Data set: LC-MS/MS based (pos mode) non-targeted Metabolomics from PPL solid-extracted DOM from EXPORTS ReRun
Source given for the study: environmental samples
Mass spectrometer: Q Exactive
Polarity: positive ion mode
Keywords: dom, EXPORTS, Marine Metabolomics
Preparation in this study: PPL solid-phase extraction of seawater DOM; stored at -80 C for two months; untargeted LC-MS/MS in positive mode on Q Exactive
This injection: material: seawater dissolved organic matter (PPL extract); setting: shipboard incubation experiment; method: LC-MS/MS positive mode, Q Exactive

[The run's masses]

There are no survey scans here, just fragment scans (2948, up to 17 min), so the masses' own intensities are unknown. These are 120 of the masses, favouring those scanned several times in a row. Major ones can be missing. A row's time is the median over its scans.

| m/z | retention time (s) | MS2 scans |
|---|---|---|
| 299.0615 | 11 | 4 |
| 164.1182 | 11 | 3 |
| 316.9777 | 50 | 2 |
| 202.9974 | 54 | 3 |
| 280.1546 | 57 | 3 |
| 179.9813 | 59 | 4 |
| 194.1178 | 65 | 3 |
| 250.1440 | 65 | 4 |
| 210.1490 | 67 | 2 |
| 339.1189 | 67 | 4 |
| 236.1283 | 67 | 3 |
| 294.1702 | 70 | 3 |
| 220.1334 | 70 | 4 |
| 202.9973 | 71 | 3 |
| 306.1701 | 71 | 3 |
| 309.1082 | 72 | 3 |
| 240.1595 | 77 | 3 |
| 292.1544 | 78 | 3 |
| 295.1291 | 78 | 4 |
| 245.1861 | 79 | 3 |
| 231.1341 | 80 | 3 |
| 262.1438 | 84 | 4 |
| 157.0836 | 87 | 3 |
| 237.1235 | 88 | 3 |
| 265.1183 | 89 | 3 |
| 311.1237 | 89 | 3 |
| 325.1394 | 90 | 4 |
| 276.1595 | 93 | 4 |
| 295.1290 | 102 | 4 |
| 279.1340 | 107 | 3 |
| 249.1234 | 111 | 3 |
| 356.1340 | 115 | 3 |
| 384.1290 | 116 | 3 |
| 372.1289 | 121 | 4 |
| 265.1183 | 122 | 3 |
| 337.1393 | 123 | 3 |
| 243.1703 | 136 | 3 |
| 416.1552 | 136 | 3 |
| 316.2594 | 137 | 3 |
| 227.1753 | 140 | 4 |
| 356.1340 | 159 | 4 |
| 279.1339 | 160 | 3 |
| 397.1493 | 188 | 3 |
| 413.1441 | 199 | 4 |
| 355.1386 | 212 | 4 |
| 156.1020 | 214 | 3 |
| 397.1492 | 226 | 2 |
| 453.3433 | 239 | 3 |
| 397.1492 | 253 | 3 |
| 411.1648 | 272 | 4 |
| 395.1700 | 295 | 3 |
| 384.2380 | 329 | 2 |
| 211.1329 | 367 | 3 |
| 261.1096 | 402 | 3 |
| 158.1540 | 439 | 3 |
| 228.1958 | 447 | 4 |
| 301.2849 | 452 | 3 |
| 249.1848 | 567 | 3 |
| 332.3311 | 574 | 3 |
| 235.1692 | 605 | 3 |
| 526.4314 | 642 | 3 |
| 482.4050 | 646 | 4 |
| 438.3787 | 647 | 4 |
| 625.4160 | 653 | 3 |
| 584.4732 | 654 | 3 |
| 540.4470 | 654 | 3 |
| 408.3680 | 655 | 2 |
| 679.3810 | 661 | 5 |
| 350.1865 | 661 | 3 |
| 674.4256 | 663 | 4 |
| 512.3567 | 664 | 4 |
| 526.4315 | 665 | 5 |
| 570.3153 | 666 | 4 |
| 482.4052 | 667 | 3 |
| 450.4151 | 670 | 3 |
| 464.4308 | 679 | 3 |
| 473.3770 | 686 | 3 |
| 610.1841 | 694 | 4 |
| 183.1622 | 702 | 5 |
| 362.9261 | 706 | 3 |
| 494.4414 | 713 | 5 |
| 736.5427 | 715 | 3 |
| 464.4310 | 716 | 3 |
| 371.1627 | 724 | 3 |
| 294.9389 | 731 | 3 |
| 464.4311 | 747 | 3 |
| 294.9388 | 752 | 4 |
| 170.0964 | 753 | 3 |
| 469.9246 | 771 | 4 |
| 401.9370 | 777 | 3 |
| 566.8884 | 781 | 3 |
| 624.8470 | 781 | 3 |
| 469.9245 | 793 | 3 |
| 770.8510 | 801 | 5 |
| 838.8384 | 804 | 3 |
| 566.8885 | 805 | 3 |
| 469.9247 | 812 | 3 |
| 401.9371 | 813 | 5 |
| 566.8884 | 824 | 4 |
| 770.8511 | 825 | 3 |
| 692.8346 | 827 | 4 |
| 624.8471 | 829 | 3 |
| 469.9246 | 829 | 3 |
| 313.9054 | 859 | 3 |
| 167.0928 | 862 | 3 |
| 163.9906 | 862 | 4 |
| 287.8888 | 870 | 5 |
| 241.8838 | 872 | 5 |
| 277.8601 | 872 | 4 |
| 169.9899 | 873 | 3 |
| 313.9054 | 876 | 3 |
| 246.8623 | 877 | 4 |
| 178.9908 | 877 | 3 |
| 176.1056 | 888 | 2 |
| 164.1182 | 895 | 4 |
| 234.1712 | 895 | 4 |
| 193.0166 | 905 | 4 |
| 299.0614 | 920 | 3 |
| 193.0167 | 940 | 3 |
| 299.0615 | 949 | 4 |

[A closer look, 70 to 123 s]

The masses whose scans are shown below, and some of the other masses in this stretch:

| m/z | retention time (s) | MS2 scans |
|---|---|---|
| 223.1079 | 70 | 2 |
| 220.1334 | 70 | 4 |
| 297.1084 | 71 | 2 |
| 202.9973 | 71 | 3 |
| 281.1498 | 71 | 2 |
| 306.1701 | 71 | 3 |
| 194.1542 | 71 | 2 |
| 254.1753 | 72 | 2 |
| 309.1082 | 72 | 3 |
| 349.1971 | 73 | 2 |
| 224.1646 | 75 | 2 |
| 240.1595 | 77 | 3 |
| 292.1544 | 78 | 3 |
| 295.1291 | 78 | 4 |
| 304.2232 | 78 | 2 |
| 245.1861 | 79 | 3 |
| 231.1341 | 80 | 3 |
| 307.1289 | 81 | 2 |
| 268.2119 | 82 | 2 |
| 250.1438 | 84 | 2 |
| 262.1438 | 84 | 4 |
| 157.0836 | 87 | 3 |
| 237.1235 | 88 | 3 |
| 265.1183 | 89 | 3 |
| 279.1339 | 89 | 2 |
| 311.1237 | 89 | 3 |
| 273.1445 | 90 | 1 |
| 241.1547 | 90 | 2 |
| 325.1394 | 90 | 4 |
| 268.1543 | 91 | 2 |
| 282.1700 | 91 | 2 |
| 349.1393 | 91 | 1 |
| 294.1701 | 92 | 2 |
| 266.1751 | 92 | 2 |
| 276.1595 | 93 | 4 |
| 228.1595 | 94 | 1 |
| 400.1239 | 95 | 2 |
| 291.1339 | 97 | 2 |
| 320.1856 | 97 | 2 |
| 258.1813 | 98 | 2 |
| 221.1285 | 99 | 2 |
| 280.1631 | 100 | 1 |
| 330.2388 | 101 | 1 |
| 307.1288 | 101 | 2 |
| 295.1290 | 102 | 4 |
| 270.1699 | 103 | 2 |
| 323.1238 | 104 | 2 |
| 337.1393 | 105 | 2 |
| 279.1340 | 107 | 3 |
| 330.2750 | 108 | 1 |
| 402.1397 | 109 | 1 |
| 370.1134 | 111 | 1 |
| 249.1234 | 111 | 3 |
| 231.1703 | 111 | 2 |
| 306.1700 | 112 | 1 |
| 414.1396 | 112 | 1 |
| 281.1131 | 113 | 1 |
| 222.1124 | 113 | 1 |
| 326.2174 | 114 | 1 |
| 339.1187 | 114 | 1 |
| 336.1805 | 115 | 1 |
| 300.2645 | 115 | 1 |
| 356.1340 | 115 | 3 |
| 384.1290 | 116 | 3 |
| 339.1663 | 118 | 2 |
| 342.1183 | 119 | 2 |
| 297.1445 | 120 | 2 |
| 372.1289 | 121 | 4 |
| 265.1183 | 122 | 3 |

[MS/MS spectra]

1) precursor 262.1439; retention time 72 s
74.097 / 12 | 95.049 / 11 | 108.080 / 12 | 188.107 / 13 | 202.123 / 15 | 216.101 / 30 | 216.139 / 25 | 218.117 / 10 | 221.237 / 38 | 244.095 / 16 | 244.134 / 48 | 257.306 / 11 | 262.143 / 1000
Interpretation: Ion formula C15H20NO3+; adduct and structure open. Estimated probability 1.00.
Peaks:
- 74.097 C4H12N+
- 95.049 C6H7O+
- 108.080 C7H10N+
- 188.107 C12H14NO+ (C3H6O2 lost)
- 202.123 C13H16NO+ (C2H4O2 lost)
- 216.139 C14H18NO+ (CH2O2 lost)
- 244.134 C15H18NO2+ (H2O lost)
- 262.143 C15H20NO3+ precursor

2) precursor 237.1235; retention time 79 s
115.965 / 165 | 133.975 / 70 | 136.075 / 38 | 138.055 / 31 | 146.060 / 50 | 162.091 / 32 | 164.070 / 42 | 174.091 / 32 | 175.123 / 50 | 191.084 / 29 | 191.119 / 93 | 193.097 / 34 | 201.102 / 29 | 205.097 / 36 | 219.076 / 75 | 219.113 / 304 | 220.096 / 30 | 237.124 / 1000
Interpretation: Ion formula C12H17N2O3+; adduct and structure open. Estimated probability 0.99.
Peaks:
- 136.075 C8H10NO+
- 138.055 C7H8NO2+ (C5H9NO lost)
- 146.060 C9H8NO+ (C3H9NO2 lost)
- 162.091 C10H12NO+ (C2H5NO2 lost)
- 174.091 C11H12NO+ (CH5NO2 lost)
- 175.123 C11H15N2+ (CH2O3 lost)
- 191.119 C11H15N2O+ (CH2O2 lost)
- 193.097 C10H13N2O2+ (C2H4O lost)
- 201.102 C12H13N2O+ (2 H2O lost)
- 205.097 C11H13N2O2+ (CH4O lost)
- 219.113 C12H15N2O2+ (H2O lost)
- 237.124 C12H17N2O3+ precursor

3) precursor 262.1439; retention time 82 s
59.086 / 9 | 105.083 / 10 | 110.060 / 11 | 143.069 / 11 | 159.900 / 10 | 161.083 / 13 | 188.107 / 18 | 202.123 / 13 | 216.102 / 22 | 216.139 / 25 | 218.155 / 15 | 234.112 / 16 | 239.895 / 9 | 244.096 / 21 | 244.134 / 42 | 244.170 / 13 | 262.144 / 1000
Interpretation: Ion formula C15H20NO3+; adduct and structure open. Estimated probability 0.98.
Peaks:
- 59.086 C4H11+
- 110.060 C6H8NO+
- 161.083 C10H11NO+•
- 188.107 C12H14NO+ (C3H6O2 lost)
- 202.123 C13H16NO+ (C2H4O2 lost)
- 216.102 C13H14NO2+ (C2H6O lost)
- 216.139 C14H18NO+ (CH2O2 lost)
- 218.155 C14H20NO+ (CO2 lost)
- 234.112 C13H16NO3+ (C2H4 lost)
- 244.134 C15H18NO2+ (H2O lost)
- 262.144 C15H20NO3+ precursor

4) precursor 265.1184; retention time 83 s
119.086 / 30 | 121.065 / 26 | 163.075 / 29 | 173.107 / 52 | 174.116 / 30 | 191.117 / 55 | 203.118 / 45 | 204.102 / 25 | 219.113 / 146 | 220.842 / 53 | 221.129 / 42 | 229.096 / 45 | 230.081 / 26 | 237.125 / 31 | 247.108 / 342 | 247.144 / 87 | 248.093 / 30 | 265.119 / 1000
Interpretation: Ion formula C13H17N2O4+; adduct and structure open. Estimated probability 1.00.
Peaks:
- 119.086 C9H11+
- 121.065 C8H9O+
- 163.075 C10H11O2+
- 173.107 C11H13N2+ (C2H4O4 lost)
- 203.118 C12H15N2O+ (CH2O3 lost)
- 204.102 C12H14NO2+ (CH3NO2 lost)
- 219.113 C12H15N2O2+ (CH2O2 lost)
- 221.129 C12H17N2O2+ (CO2 lost)
- 237.125 C12H17N2O3+ (CO lost)
- 247.108 C13H15N2O3+ (H2O lost)
- 248.093 C13H14NO4+ (NH3 lost)
- 265.119 C13H17N2O4+ precursor

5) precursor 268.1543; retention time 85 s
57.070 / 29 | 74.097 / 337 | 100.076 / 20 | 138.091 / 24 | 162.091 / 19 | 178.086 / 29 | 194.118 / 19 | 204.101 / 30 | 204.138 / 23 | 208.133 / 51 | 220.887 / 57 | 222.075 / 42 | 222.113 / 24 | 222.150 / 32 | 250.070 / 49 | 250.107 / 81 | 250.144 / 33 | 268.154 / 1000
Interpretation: Ion formula C14H22NO4+; adduct and structure open. Estimated probability 0.98.
Peaks:
- 57.070 C4H9+
- 74.097 C4H12N+
- 100.076 C5H10NO+
- 138.091 C8H12NO+
- 162.091 C10H12NO+
- 178.086 C10H12NO2+ (C4H10O2 lost)
- 194.118 C11H16NO2+ (C3H6O2 lost)
- 208.133 C12H18NO2+ (C2H4O2 lost)
- 222.113 C12H16NO3+ (C2H6O lost)
- 222.150 C13H20NO2+ (CH2O2 lost)
- 250.144 C14H20NO3+ (H2O lost)
- 268.154 C14H22NO4+ precursor

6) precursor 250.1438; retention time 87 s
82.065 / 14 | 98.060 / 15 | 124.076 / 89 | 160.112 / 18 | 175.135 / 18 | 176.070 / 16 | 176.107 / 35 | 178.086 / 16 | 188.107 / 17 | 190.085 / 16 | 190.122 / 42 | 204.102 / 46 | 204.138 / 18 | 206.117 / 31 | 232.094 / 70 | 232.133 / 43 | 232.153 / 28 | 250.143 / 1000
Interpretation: Ion formula C14H20NO3+; adduct and structure open. Estimated probability 0.98.
Peaks:
- 82.065 C5H8N+
- 98.060 C5H8NO+
- 124.076 C7H10NO+
- 160.112 C11H14N+ (C3H6O3 lost)
- 176.070 C10H10NO2+ (C4H10O lost)
- 176.107 C11H14NO+ (C3H6O2 lost)
- 178.086 C10H12NO2+ (C4H8O lost)
- 188.107 C12H14NO+ (C2H6O2 lost)
- 190.122 C12H16NO+ (C2H4O2 lost)
- 204.102 C12H14NO2+ (C2H6O lost)
- 204.138 C13H18NO+ (CH2O2 lost)
- 250.143 C14H20NO3+ precursor

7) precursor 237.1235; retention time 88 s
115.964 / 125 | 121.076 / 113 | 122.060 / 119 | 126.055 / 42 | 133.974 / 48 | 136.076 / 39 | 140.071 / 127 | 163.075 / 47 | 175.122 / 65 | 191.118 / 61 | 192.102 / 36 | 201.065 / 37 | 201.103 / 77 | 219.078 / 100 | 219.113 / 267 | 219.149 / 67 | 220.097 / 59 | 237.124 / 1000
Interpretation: Ion formula C12H17N2O3+; adduct and structure open. Estimated probability 0.99.
Peaks:
- 121.076 C7H9N2+
- 122.060 C7H8NO+
- 126.055 C6H8NO2+
- 136.076 C8H10NO+
- 140.071 C7H10NO2+ (C5H7NO lost)
- 191.118 C11H15N2O+ (CH2O2 lost)
- 192.102 C11H14NO2+ (CH3NO lost)
- 201.103 C12H13N2O+ (2 H2O lost)
- 219.113 C12H15N2O2+ (H2O lost)
- 220.097 C12H14NO3+ (NH3 lost)
- 237.124 C12H17N2O3+ precursor

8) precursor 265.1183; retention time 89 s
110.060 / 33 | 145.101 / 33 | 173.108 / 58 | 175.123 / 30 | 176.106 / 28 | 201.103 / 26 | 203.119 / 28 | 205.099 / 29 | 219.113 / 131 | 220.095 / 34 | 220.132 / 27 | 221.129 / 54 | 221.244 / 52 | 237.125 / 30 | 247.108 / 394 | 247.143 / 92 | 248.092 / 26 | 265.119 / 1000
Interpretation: Ion formula C13H17N2O4+; adduct and structure open. Estimated probability 0.99.
Peaks:
- 110.060 C6H8NO+
- 145.101 C11H13+
- 173.108 C11H13N2+ (C2H4O4 lost)
- 175.123 C11H15N2+ (C2H2O4 lost)
- 201.103 C12H13N2O+ (CH2O2 + H2O lost)
- 219.113 C12H15N2O2+ (CH2O2 lost)
- 221.129 C12H17N2O2+ (CO2 lost)
- 237.125 C12H17N2O3+ (CO lost)
- 247.108 C13H15N2O3+ (H2O lost)
- 248.092 C13H14NO4+ (NH3 lost)
- 265.119 C13H17N2O4+ precursor

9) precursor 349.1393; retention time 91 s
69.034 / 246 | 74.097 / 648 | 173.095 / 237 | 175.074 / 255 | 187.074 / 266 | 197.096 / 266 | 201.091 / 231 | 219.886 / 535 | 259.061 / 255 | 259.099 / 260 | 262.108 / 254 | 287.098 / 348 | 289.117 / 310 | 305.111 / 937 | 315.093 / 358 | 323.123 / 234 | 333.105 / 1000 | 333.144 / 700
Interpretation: Ion formula probably C17H21N2O6+. A better scan would help confirm this.

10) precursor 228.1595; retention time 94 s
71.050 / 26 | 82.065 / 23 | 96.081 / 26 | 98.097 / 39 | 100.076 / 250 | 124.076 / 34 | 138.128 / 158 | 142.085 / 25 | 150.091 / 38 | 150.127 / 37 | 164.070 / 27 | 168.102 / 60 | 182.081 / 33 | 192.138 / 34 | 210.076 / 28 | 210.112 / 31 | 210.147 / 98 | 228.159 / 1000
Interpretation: C12H22NO3+; most likely C12H21NO3 as [M+H]+. No structure assigned. Estimated probability 0.82.
Peaks:
- 71.050 C4H7O+
- 82.065 C5H8N+
- 96.081 C6H10N+
- 98.097 C6H12N+
- 100.076 C5H10NO+
- 124.076 C7H10NO+
- 138.128 C9H16N+ (C3H6O3 lost)
- 150.091 C9H12NO+
- 168.102 C9H14NO2+ (C3H8O lost)
- 228.159 C12H22NO3+ precursor

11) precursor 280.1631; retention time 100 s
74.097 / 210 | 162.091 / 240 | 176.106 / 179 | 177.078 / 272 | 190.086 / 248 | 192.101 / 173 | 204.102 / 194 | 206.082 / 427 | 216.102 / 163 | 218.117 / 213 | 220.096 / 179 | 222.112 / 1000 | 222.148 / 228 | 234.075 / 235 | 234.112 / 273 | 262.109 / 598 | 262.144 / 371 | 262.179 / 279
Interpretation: Fragments with one fitting formula: 74.097 C4H12N+. Formula: undetermined. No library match.

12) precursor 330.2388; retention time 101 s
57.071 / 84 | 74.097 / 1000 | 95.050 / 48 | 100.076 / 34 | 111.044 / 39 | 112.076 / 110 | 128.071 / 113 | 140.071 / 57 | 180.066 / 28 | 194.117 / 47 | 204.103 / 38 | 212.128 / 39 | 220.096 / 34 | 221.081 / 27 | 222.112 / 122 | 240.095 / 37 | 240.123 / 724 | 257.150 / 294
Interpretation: Ion formula C16H32N3O4+; adduct and structure open. A better scan would help confirm this. Estimated probability 0.92.
Peaks:
- 57.071 C4H9+
- 74.097 C4H12N+
- 95.050 C6H7O+
- 112.076 C6H10NO+
- 128.071 C6H10NO2+
- 140.071 C7H10NO2+
- 257.150 C12H21N2O4+ (C4H11N lost)

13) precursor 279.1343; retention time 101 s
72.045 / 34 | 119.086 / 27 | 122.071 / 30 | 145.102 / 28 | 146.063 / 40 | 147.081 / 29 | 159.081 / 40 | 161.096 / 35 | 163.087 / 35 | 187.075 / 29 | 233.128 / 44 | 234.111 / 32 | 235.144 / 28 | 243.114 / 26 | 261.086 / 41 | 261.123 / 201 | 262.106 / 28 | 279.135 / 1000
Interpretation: C14H19N2O4+; most likely C14H18N2O4 as [M+H]+. No structure assigned. A better scan would help confirm this. Estimated probability 0.74.
Peaks:
- 72.045 C3H6NO+
- 119.086 C9H11+
- 145.102 C11H13+
- 147.081 C10H11O+
- 159.081 C11H11O+
- 161.096 C11H13O+
- 163.087 C9H11N2O+
- 187.075 C12H11O2+ (C2H8N2O2 lost)
- 233.128 C13H17N2O2+ (CH2O2 lost)
- 235.144 C13H19N2O2+ (CO2 lost)
- 243.114 C14H15N2O2+ (2 H2O lost)
- 261.123 C14H17N2O3+ (H2O lost)
- 279.135 C14H19N2O4+ precursor

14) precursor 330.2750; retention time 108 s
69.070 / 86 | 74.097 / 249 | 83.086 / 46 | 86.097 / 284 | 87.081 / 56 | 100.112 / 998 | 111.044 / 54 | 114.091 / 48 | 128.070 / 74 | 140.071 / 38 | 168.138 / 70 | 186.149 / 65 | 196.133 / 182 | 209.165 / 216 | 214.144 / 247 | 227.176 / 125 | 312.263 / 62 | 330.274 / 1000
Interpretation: C17H36N3O3+; most likely C17H35N3O3 as [M+H]+. No structure assigned. Estimated probability 0.85.
Peaks:
- 69.070 C5H9+
- 74.097 C4H12N+
- 83.086 C6H11+
- 86.097 C5H12N+
- 87.081 C5H11O+
- 100.112 C6H14N+
- 111.044 C6H7O2+
- 114.091 C6H12NO+
- 128.070 C6H10NO2+
- 168.138 C10H18NO+
- 186.149 C10H20NO2+
- 214.144 C11H20NO3+
- 227.176 C12H23N2O2+
- 330.274 C17H36N3O3+ precursor

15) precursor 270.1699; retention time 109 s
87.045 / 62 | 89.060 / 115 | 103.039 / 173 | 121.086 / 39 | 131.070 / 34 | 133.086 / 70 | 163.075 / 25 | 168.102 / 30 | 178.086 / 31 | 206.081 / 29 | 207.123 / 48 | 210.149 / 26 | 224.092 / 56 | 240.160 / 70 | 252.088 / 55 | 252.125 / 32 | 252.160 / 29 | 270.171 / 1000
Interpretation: Ion formula probably C14H24NO4+. Estimated probability 0.75.
Peaks:
- 87.045 C4H7O2+
- 103.039 C4H7O3+
- 121.086 C5H13O3+
- 131.070 C6H11O3+
- 168.102 C9H14NO2+
- 210.149 C12H20NO2+ (C2H4O2 lost)
- 240.160 C13H22NO3+ (CH2O lost)
- 252.160 C14H22NO3+ (H2O lost)
- 270.171 C14H24NO4+ precursor

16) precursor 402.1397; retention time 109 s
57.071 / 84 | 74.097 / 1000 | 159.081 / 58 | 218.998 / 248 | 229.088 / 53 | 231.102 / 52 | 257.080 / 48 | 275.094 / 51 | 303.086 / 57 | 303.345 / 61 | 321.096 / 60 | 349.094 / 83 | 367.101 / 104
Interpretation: Ion formula probably C17H24NO10+. Another ion of the same compound would help confirm this. Estimated probability 0.79.
Peaks:
- 57.071 C4H9+
- 74.097 C4H12N+
- 159.081 C11H11O+
- 231.102 C14H15O3+
- 349.094 C17H17O8+ (2 H2O + NH3 lost)

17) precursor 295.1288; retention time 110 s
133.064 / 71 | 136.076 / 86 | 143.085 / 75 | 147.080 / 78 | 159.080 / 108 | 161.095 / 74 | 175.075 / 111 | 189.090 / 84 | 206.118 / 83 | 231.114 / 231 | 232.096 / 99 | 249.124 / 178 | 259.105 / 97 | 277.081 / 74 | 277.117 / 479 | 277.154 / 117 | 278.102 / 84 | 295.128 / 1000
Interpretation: Neutral losses: NH3 to 278.102, CH2O2 to 249.124, CH2O2 + H2O to 231.114. Fragments with one fitting formula: 136.076 C8H10NO+. Formula: undetermined. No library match.

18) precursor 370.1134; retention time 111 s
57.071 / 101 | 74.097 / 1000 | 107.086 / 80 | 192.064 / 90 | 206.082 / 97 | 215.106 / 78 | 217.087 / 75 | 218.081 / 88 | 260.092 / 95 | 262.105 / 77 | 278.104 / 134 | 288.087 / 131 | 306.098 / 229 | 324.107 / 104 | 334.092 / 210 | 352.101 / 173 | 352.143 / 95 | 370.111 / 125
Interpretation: C16H20NO9+; most likely C16H19NO9 as [M+H]+. No structure assigned. Estimated probability 0.76.
Peaks:
- 57.071 C4H9+
- 74.097 C4H12N+
- 107.086 C8H11+
- 206.082 C11H12NO3+
- 217.087 C13H13O3+
- 218.081 C12H12NO3+
- 260.092 C14H14NO4+
- 278.104 C14H16NO5+ (C2H4O4 lost)
- 288.087 C15H14NO5+
- 306.098 C15H16NO6+ (CH2O2 + H2O lost)
- 334.092 C16H16NO7+ (2 H2O lost)
- 370.111 C16H20NO9+ precursor

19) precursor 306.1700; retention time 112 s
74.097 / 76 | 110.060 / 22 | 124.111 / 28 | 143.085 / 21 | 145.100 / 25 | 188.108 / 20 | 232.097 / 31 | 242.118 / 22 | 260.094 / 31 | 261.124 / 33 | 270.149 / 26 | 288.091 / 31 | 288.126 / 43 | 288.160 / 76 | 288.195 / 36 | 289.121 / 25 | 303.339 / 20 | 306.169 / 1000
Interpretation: Ion formula probably C17H24NO4+. Estimated probability 0.68.
Peaks:
- 74.097 C4H12N+
- 110.060 C6H8NO+
- 143.085 C11H11+
- 188.108 C12H14NO+
- 232.097 C13H14NO3+ (C4H10O lost)
- 242.118 C15H16NO2+
- 270.149 C17H20NO2+ (2 H2O lost)
- 288.160 C17H22NO3+ (H2O lost)
- 306.169 C17H24NO4+ precursor
Possible structures for C17H23NO4 [M+H]+ (probability):
- Lunacridine, COc1c(CC(O)C(C)C)c(=O)n(C)c2c(OC)cccc12 0.11
- other 0.89

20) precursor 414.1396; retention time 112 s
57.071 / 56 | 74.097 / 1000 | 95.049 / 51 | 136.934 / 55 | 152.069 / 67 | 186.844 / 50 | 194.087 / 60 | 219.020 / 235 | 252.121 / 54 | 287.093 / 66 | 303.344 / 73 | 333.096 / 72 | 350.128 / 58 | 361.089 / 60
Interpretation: Fragments with one fitting formula: 95.049 C6H7O+, 74.097 C4H12N+. Formula: undetermined. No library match.

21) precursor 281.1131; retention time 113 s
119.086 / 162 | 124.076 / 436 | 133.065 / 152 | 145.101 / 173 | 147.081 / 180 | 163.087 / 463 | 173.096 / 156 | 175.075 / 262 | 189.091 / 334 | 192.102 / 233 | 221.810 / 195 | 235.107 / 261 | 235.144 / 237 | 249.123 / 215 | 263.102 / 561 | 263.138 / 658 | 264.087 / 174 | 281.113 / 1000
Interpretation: Ion formula C13H17N2O5+; adduct and structure open. A better scan would help confirm this. Estimated probability 0.98.
Peaks:
- 119.086 C9H11+
- 124.076 C7H10NO+
- 133.065 C9H9O+
- 145.101 C11H13+
- 147.081 C10H11O+
- 163.087 C9H11N2O+
- 173.096 C12H13O+
- 175.075 C11H11O2+
- 189.091 C12H13O2+ (CH4N2O3 lost)
- 192.102 C11H14NO2+ (C2H3NO3 lost)
- 264.087 C13H14NO5+ (NH3 lost)
- 281.113 C13H17N2O5+ precursor

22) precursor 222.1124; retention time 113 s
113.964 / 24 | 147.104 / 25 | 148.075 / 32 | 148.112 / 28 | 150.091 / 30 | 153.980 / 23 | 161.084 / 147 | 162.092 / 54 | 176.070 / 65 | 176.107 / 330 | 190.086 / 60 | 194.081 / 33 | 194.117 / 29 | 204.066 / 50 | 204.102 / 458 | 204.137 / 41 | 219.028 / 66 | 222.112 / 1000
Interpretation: C12H16NO3+; most likely C12H15NO3 as [M+H]+. No structure assigned. Estimated probability 0.89.
Peaks:
- 148.075 C9H10NO+ (C3H6O2 lost)
- 148.112 C10H14N+ (C2H2O3 lost)
- 161.084 C10H11NO+•
- 162.092 C10H12NO+ (C2H4O2 lost)
- 176.070 C10H10NO2+ (C2H6O lost)
- 176.107 C11H14NO+ (CH2O2 lost)
- 190.086 C11H12NO2+ (CH4O lost)
- 194.081 C10H12NO3+ (C2H4 lost)
- 204.102 C12H14NO2+ (H2O lost)
- 222.112 C12H16NO3+ precursor

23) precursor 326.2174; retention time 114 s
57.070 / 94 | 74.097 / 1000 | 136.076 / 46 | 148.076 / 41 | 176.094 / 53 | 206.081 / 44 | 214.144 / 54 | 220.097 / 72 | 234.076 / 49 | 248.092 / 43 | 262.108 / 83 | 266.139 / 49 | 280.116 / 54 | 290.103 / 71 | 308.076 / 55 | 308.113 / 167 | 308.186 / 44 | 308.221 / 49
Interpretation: Fragments with one fitting formula: 74.097 C4H12N+, 57.070 C4H9+. Formula candidates: C14H32NO7+ 0.11. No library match.

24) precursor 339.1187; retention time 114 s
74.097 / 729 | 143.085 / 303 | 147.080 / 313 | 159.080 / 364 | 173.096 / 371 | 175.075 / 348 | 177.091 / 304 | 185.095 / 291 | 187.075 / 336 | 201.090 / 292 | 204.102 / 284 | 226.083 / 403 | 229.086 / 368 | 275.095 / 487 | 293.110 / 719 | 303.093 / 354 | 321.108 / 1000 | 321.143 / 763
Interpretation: Ion formula probably C15H19N2O7+. A better scan would help confirm this.

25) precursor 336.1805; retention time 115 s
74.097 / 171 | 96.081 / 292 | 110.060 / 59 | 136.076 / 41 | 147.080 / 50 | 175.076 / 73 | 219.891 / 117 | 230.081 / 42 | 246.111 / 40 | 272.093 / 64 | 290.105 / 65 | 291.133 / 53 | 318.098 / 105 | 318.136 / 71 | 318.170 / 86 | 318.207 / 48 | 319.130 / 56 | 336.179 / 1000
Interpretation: Neutral losses: H2O to 318.170. Fragments with one fitting formula: 136.076 C8H10NO+, 110.060 C6H8NO+, 96.081 C6H10N+, 74.097 C4H12N+. Formula: undetermined. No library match.

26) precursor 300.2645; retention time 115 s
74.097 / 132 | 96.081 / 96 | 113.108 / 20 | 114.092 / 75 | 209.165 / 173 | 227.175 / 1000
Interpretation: Ion formula probably C16H34N3O2+. Estimated probability 0.67.
Peaks:
- 74.097 C4H12N+
- 96.081 C6H10N+
- 114.092 C6H12NO+
- 227.175 C12H23N2O2+ (C4H11N lost)

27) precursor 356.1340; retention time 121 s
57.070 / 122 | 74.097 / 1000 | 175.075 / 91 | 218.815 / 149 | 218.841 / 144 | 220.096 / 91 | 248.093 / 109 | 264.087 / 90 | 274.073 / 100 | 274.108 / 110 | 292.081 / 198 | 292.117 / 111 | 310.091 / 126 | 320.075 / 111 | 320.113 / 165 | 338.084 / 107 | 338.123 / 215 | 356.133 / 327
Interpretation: Ion formula probably C16H22NO8+. A better scan would help confirm this. Estimated probability 0.82.
Peaks:
- 57.070 C4H9+
- 74.097 C4H12N+
- 175.075 C11H11O2+
- 248.093 C13H14NO4+
- 264.087 C13H14NO5+ (C3H8O3 lost)
- 274.073 C14H12NO5+
- 274.108 C15H16NO4+
- 320.113 C16H18NO6+ (2 H2O lost)
- 356.133 C16H22NO8+ precursor

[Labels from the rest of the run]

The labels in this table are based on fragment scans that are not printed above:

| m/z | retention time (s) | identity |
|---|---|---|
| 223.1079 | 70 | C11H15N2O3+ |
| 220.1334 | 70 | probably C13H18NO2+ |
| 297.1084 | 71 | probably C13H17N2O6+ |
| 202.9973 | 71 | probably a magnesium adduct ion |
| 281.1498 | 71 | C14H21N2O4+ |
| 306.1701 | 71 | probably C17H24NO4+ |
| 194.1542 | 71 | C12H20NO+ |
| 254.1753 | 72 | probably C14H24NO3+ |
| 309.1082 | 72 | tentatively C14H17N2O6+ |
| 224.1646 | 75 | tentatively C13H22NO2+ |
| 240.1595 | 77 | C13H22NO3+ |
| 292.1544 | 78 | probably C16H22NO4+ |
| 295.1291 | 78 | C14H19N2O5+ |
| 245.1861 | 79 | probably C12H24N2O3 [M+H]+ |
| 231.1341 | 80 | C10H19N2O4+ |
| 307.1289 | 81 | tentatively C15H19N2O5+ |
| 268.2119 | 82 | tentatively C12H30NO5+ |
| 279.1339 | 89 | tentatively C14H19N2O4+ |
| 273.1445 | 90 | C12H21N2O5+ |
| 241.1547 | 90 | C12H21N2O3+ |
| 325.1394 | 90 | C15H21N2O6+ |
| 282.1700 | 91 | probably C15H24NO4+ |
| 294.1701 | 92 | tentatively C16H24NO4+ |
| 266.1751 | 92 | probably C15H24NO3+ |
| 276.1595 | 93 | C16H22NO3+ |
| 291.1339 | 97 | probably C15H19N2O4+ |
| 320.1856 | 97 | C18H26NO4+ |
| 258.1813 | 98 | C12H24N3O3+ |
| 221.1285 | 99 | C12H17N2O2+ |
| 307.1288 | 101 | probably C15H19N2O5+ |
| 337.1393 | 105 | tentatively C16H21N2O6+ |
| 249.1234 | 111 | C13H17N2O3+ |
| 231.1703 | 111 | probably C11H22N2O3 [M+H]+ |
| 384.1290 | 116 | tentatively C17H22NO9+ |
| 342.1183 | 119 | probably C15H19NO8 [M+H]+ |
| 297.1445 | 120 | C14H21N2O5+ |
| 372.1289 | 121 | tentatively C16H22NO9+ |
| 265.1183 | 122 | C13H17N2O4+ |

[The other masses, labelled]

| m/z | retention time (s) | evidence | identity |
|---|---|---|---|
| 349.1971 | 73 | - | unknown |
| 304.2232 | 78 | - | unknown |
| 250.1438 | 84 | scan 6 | C14H20NO3+ |
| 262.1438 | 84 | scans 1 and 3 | C15H20NO3+ |
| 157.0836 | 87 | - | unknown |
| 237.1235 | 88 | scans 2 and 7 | C12H17N2O3+ |
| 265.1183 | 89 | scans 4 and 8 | C13H17N2O4+ |
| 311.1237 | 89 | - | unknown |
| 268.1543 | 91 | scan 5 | C14H22NO4+ |
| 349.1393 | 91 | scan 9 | tentatively C17H21N2O6+ |
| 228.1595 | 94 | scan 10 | probably C12H21NO3 [M+H]+ |
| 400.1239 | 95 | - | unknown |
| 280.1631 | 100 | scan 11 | unknown |
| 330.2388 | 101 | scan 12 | probably C16H32N3O4+ |
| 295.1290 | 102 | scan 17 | unknown |
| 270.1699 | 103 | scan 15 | tentatively C14H24NO4+ |
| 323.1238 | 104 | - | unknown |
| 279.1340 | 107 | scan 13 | probably C14H18N2O4 [M+H]+ |
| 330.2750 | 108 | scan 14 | probably C17H35N3O3 [M+H]+ |
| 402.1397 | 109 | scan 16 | tentatively C17H24NO10+ |
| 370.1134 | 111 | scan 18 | probably C16H19NO9 [M+H]+ |
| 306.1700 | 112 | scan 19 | tentatively C17H24NO4+ |
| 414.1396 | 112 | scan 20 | unknown |
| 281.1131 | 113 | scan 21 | probably C13H17N2O5+ |
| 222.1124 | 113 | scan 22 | probably C12H15NO3 [M+H]+ |
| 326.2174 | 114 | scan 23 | unknown |
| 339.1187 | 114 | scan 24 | tentatively C15H19N2O7+ |
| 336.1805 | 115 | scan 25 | unknown |
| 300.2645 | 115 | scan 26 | tentatively C16H34N3O2+ |
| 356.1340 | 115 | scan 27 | tentatively C16H22NO8+ |
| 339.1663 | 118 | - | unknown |